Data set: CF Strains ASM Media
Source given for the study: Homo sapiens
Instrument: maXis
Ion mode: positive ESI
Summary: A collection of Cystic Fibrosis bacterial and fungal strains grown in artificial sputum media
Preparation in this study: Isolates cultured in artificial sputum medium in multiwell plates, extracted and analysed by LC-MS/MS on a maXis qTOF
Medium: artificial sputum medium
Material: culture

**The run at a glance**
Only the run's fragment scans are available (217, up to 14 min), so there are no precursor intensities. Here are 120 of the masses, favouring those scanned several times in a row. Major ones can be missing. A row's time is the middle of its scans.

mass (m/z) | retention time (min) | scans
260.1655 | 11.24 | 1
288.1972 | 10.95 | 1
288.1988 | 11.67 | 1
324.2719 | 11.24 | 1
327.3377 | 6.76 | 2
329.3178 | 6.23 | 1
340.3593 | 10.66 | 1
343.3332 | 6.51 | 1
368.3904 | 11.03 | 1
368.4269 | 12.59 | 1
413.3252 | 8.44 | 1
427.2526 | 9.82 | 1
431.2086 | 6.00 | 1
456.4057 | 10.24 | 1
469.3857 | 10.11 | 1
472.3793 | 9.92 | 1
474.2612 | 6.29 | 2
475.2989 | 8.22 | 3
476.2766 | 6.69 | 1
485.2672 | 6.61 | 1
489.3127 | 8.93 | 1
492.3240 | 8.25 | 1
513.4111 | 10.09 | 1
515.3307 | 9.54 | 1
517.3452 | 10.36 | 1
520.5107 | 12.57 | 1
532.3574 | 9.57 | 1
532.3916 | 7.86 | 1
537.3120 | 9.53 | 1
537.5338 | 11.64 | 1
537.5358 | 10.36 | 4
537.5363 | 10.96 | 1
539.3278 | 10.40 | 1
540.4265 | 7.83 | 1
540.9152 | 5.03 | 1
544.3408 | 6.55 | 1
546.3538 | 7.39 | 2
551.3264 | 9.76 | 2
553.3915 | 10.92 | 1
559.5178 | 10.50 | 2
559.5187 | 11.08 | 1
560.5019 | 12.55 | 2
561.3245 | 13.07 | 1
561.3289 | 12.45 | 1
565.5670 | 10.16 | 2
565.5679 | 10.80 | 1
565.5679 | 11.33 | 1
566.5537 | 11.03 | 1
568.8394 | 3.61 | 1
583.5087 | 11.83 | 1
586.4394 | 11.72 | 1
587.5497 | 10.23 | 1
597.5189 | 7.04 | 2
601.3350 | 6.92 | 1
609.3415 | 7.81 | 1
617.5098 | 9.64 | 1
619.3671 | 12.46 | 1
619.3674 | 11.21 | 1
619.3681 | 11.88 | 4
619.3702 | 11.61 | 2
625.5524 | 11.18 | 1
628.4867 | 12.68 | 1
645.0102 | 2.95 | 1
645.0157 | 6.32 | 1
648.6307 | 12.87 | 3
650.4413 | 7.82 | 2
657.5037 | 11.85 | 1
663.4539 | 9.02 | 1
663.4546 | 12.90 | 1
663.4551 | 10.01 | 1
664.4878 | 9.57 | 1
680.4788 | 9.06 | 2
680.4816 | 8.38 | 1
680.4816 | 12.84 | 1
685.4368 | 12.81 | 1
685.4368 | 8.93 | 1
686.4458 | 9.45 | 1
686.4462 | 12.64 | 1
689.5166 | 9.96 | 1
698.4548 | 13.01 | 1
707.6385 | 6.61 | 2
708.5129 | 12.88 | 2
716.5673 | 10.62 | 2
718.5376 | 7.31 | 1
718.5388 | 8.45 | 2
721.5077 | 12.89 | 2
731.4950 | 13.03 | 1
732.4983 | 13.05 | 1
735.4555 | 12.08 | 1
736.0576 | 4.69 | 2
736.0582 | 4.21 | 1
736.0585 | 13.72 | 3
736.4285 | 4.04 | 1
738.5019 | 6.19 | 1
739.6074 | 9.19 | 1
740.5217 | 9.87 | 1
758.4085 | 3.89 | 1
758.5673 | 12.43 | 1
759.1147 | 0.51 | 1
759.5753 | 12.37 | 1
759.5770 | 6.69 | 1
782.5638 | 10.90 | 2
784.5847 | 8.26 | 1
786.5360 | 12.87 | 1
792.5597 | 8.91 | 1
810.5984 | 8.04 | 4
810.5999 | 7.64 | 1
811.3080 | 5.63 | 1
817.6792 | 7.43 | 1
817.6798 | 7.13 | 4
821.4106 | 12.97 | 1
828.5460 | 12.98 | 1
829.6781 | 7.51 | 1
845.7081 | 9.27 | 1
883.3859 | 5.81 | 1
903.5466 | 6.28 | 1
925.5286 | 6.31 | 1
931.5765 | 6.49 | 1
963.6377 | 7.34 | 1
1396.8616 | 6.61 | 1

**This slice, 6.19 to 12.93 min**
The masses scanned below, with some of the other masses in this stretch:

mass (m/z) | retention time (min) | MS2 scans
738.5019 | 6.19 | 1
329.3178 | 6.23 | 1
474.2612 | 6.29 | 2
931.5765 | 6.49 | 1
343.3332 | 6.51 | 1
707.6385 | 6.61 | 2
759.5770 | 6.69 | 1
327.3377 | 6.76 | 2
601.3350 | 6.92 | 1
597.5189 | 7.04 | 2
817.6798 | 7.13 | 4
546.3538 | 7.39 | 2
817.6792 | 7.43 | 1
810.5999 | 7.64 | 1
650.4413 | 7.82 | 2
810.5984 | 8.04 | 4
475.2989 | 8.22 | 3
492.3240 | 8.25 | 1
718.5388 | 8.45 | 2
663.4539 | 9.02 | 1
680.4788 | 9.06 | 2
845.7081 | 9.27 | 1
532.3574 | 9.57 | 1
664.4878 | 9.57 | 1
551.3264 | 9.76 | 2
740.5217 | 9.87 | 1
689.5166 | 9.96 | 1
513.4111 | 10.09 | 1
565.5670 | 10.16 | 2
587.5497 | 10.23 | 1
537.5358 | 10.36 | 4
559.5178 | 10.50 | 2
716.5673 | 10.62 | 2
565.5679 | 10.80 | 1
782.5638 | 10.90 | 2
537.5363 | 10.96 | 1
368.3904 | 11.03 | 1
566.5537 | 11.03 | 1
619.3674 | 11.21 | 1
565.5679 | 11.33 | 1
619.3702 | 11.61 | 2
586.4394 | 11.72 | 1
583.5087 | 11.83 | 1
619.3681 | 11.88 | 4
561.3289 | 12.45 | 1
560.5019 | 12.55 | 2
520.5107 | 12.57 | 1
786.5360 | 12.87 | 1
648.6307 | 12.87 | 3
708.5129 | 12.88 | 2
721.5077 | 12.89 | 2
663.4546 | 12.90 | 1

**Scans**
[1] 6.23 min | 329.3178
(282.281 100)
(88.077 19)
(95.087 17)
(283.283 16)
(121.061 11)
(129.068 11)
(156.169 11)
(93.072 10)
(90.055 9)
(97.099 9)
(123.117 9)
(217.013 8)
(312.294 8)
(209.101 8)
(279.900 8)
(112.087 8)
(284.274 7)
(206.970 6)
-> Tentative composition C19H41N2O2+. Confidence 0.60.
Peaks:
282.281 = C18H36NO+ loss of CH5NO
123.117 = C9H15+
90.055 = C3H8NO2+
88.077 = C4H10NO+

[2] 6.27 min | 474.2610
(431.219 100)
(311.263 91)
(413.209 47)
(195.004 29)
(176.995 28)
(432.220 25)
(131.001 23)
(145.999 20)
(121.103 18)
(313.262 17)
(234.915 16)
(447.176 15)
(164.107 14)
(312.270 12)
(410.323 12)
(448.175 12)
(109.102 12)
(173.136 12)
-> Probably LPE 16:1, C21H42NO7P, as [M+Na]+. Confidence 0.75.
Peaks:
431.219 = C19H37NaO7P+ loss of C2H5N
413.209 = C19H35NaO6P+ loss of C2H7NO
195.004 = C3H9NaO6P+
164.107 = C10H14NO+
145.999 = C2H6NNaO3P+
109.102 = C8H13+

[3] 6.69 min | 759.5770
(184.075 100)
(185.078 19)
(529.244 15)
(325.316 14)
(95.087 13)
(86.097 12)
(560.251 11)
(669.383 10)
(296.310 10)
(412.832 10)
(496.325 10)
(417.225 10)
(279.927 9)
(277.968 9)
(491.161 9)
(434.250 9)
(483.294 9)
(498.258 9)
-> Tentatively the lipid PC 34:2 (C42H80NO8P, [M+H]+). What was isolated is the M+1 isotope of that ion. Confidence 0.64.

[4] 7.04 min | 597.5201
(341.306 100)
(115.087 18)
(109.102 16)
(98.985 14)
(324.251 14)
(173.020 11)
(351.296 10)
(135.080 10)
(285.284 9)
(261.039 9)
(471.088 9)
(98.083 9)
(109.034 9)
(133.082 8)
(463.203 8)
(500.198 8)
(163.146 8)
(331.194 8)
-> Tentative composition C35H69N2O5+. The call may need more than this one scan. Confidence 0.62.
Peaks:
341.306 = C21H41O3+
324.251 = C19H34NO3+
135.080 = C9H11O+
115.087 = C5H11N2O+
109.102 = C8H13+

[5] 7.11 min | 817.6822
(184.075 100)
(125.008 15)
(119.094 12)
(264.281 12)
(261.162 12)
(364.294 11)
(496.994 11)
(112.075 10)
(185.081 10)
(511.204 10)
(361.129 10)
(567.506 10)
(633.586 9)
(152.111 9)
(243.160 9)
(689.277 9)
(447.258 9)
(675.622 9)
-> Tentatively the lipid PC O-38:2 (C46H90NO7P, [M+NH4]+). Confidence 0.58.
Peaks:
633.586 = C41H77O4+
243.160 = C13H23O4+
184.075 = C12H10NO+
112.075 = C6H10NO+

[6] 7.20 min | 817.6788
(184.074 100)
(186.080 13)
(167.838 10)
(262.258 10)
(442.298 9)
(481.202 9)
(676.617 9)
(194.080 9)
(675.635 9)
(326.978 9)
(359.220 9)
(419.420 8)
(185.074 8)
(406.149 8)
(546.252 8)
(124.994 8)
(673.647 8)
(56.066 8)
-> Tentatively the lipid PC O-38:2 (C46H90NO7P, [M+NH4]+). Confidence 0.58.
Peaks:
194.080 = C10H12NO3+
184.074 = C5H15NO4P+

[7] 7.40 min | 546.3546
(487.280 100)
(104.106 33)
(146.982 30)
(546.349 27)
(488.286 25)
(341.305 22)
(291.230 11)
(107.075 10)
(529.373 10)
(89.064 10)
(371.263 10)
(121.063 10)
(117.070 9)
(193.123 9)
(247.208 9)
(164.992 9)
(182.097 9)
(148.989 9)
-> Tentatively the lipid LPC 18:0 (C26H54NO7P, [M+Na]+). Confidence 0.69.
Peaks:
546.349 = C26H54NNaO7P+ (precursor)
487.280 = C23H45NaO7P+ loss of C3H9N
341.305 = C21H41O3+
193.123 = C12H17O2+
182.097 = C13H12N+
164.992 = C2H7NaO5P+
146.982 = C2H5NaO4P+
121.063 = C6H10NaO+
117.070 = C9H9+
104.106 = C5H14NO+

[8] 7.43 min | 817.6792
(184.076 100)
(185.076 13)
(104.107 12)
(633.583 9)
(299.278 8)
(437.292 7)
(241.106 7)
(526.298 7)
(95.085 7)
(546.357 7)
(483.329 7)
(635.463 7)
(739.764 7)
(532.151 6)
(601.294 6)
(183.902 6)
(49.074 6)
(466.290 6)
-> Probably PC O-38:2, C46H90NO7P, as [M+NH4]+. Confidence 0.75.
Peaks:
466.290 = C22H45NO7P+
184.076 = C12H10NO+
104.107 = C5H14NO+
95.085 = C7H11+

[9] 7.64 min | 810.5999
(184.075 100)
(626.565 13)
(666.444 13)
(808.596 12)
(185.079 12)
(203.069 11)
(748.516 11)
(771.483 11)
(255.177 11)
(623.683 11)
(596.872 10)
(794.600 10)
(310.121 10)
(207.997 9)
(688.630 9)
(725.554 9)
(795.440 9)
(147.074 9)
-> Probably PC 38:4, C46H84NO8P, as [M+H]+. Confidence 0.75.
Peaks:
725.554 = C42H78O7P+ loss of C4H7NO
666.444 = C37H65NO7P+
203.069 = C5H16O6P+
184.075 = C12H10NO+

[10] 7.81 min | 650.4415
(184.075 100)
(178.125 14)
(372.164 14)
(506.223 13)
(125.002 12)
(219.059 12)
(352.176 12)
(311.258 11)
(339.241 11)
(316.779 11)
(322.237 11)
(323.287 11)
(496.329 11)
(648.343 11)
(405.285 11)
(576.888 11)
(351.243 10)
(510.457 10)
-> Probably PC 25:1;O, C33H64NO9P, as [M+H]+. Confidence 0.75.
Peaks:
352.176 = C18H26NO6+
322.237 = C19H32NO3+
311.258 = C19H35O3+

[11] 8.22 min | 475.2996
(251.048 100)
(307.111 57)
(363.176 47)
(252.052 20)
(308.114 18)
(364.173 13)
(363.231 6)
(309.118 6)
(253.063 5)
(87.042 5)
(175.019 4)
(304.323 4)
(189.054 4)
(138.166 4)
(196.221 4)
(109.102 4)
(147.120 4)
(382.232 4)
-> Tentative composition C28H44O4P+. A better scan would help confirm this.

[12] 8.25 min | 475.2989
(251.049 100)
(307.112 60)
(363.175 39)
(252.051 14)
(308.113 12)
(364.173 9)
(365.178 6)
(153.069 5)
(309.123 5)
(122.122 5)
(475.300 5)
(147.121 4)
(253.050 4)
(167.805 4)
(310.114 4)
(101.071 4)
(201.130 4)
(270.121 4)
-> Composition C28H44O4P+; not identified further. A better scan would help confirm this.

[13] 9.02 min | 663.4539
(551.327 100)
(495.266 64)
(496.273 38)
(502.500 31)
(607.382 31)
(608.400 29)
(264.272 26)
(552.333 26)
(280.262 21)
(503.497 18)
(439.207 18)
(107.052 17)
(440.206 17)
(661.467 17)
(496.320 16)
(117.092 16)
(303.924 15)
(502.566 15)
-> [M+H]+ of C42H63O4P; a weak lead is Tris(2,4-di-tert-butylphenyl)phosphate, CC(C)(C)c1ccc(OP(=O)(Oc2ccc(C(C)(C)C)cc2C(C)(C)C)Oc2ccc(C(C)(C)C)cc2C(C)(C)C)c(C(C)(C)C)c1 or something close to it. Some main peaks are unassigned, so the spectrum may be mixed.

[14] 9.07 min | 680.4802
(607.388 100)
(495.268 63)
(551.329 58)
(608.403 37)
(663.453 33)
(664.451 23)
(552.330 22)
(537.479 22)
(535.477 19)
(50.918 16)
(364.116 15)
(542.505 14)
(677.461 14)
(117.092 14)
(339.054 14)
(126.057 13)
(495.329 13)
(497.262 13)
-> Elutes with scan 13, and the two masses fit one molecule, C42H63O4P, as [M+H]+ there and [M+NH4]+ here. That would make the ion C42H67NO4P+.
Peaks:
664.451 = C41H63NO4P+ loss of CH4
663.453 = C42H64O4P+ loss of NH3
607.388 = C38H56O4P+ loss of C4H11N
551.329 = C34H48O4P+
495.268 = C30H40O4P+

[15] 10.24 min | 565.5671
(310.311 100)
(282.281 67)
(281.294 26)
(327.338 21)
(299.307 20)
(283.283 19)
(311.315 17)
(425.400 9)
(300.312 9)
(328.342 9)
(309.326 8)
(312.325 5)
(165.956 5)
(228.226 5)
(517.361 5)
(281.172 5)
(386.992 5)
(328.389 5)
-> Likely N-[2-(hexadecanoylamino)ethyl]octadecanamide, CCCCCCCCCCCCCCCCCC(=O)NCCNC(=O)CCCCCCCCCCCCCCC or a close isomer (C36H72N2O2, [M+H]+). Confidence 0.70.
Peaks:
327.338 = C20H43N2O+
312.325 = C20H42NO+
310.311 = C20H40NO+
309.326 = C20H41N2+
299.307 = C18H39N2O+
282.281 = C18H36NO+
281.294 = C18H37N2+

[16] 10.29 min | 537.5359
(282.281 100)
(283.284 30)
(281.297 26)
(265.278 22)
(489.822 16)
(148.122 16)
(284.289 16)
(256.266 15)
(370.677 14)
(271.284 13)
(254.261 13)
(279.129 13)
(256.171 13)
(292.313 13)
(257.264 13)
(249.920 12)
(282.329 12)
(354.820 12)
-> Tentative composition C34H69N2O2+. A better scan would help confirm this. Some main peaks are unassigned, so the spectrum may be mixed.

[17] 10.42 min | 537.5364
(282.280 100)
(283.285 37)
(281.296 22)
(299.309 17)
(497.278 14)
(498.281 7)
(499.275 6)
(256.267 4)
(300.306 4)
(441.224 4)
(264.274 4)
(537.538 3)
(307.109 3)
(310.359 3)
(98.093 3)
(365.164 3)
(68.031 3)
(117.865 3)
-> [M+H]+ of C34H68N2O2; a weak lead is N-[2-(hexadecanoylamino)ethyl]hexadecanamide, CCCCCCCCCCCCCCCC(=O)NCCNC(=O)CCCCCCCCCCCCCCC or something close to it. A better scan would help confirm this. Confidence 0.56.
Peaks:
537.538 = C34H69N2O2+ (precursor)
282.280 = C18H36NO+
281.296 = C18H37N2+

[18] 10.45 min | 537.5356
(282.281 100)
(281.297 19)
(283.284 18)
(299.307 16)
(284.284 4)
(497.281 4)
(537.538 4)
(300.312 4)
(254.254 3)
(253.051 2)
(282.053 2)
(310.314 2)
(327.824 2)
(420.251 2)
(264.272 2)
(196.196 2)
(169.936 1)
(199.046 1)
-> [M+H]+ of C34H68N2O2; a weak lead is N-[2-(hexadecanoylamino)ethyl]hexadecanamide, CCCCCCCCCCCCCCCC(=O)NCCNC(=O)CCCCCCCCCCCCCCC or something close to it. Confidence 0.65. Class: Fatty Acyls.
Peaks:
537.538 = C34H69N2O2+ (precursor)
299.307 = C18H39N2O+
282.281 = C18H36NO+
281.297 = C18H37N2+

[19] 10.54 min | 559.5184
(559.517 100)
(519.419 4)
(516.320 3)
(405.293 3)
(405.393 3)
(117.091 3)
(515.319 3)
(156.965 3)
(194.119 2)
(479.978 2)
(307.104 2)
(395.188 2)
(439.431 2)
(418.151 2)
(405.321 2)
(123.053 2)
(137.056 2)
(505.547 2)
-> Composition C34H68N2NaO2+; not identified further. This ion alone may not settle the call.

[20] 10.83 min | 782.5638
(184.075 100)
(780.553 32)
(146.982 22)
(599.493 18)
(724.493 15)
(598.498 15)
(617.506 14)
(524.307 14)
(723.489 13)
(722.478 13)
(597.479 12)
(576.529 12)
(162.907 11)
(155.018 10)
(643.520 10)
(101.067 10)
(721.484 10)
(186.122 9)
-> Tentative composition C42H82NNaO8P+. The call may need more than this one scan. Confidence 0.53.
Peaks:
724.493 = C38H72NNaO8P+ loss of C4H10
723.489 = C39H73NaO8P+ loss of C3H9N
524.307 = C26H48NNaO6P+
184.075 = C12H10NO+
146.982 = C2H5NaO4P+

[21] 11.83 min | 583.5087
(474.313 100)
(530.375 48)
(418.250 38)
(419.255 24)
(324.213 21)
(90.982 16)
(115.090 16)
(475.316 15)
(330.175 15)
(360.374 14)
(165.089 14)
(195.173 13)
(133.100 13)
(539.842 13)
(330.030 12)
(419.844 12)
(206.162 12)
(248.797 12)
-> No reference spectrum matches. No confident formula.

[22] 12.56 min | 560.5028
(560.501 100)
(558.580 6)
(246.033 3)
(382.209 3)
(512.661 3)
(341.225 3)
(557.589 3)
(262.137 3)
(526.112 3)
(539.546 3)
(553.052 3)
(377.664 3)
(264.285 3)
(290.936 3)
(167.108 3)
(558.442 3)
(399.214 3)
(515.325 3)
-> Composition C34H67NNaO3+; not identified further. This ion alone may not settle the call.

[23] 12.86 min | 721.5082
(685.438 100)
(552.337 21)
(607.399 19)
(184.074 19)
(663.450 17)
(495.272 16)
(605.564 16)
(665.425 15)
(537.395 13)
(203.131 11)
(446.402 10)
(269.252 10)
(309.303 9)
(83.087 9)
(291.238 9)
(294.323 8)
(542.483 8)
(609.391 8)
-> Tentative composition C44H70N2O4P+. This ion alone may not settle the call. Some main peaks are unassigned, so the spectrum may be mixed.

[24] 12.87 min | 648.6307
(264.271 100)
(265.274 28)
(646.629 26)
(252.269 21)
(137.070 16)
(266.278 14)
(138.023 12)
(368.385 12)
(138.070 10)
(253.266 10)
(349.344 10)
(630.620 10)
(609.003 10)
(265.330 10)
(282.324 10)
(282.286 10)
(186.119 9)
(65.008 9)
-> Composition C42H82NO3+; not identified further. Some main peaks are unassigned, so the spectrum may be mixed.

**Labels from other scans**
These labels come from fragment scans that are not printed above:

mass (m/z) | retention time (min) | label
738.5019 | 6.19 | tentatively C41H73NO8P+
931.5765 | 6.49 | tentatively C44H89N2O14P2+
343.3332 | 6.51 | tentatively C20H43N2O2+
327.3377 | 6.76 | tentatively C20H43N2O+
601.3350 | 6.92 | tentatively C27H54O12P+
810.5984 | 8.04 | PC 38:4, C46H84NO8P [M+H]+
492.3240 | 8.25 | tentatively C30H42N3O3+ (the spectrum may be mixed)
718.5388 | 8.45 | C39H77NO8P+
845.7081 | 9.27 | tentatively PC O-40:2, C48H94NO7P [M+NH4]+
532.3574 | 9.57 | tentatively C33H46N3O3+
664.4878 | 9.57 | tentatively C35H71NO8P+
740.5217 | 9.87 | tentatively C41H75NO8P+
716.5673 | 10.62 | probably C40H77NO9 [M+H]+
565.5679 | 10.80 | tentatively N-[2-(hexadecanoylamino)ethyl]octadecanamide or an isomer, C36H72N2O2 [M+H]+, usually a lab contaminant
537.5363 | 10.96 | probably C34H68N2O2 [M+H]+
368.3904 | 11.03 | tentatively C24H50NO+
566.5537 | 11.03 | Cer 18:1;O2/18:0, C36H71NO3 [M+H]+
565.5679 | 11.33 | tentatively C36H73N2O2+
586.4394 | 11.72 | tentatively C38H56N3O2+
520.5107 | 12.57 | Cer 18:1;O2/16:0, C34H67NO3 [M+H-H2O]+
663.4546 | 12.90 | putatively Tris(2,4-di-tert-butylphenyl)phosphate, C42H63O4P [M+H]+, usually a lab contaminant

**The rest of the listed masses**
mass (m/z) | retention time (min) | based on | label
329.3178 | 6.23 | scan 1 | tentatively C19H41N2O2+
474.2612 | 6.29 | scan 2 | likely LPE 16:1, C21H42NO7P [M+Na]+
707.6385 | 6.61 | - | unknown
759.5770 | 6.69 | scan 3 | perhaps an isotope peak of C42H81NO8P+
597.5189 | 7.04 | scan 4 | tentatively C35H69N2O5+
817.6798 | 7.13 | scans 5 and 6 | tentatively PC O-38:2, C46H90NO7P [M+NH4]+
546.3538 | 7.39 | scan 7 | tentatively LPC 18:0, C26H54NO7P [M+Na]+
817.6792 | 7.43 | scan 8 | likely PC O-38:2, C46H90NO7P [M+NH4]+
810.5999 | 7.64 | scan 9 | likely PC 38:4, C46H84NO8P [M+H]+
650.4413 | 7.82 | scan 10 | likely PC 25:1;O, C33H64NO9P [M+H]+
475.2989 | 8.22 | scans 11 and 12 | tentatively C28H44O4P+
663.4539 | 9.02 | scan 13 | tentatively Tris(2,4-di-tert-butylphenyl)phosphate or an isomer, C42H63O4P [M+H]+ (the spectrum may be mixed), usually a lab contaminant
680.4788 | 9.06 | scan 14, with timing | probably [M+NH4]+ of the molecule that gives 663.4539 (tentatively Tris(2,4-di-tert-butylphenyl)phosphate or an isomer), usually a lab contaminant
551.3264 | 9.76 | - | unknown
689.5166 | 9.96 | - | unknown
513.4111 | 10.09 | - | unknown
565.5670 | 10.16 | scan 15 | likely N-[2-(hexadecanoylamino)ethyl]octadecanamide or an isomer, C36H72N2O2 [M+H]+, usually a lab contaminant
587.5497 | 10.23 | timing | probably [M+Na]+ of the molecule that gives 565.5670 (likely N-[2-(hexadecanoylamino)ethyl]octadecanamide or an isomer), usually a lab contaminant
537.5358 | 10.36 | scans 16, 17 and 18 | tentatively N-[2-(hexadecanoylamino)ethyl]hexadecanamide or an isomer, C34H68N2O2 [M+H]+, usually a lab contaminant
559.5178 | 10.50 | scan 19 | probably C34H68N2NaO2+
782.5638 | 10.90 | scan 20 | tentatively C42H82NNaO8P+
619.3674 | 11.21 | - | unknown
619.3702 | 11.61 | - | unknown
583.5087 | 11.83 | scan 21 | unknown
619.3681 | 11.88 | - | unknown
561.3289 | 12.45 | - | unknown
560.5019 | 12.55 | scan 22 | probably C34H67NNaO3+
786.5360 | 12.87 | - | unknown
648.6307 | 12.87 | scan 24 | probably C42H82NO3+ (the spectrum may be mixed)
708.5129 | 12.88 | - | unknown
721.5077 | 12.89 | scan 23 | tentatively C44H70N2O4P+ (the spectrum may be mixed)

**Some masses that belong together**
- At 9.02 min, 2 masses probably come from one molecule, tentatively Tris(2,4-di-tert-butylphenyl)phosphate or an isomer (C42H63O4P), usually a lab contaminant: 663.4539 [M+H]+ and 680.4788 [M+NH4]+.
- At 10.16 min, 2 masses probably come from one molecule, likely N-[2-(hexadecanoylamino)ethyl]octadecanamide or an isomer (C36H72N2O2), usually a lab contaminant: 565.5670 [M+H]+ and 587.5497 [M+Na]+.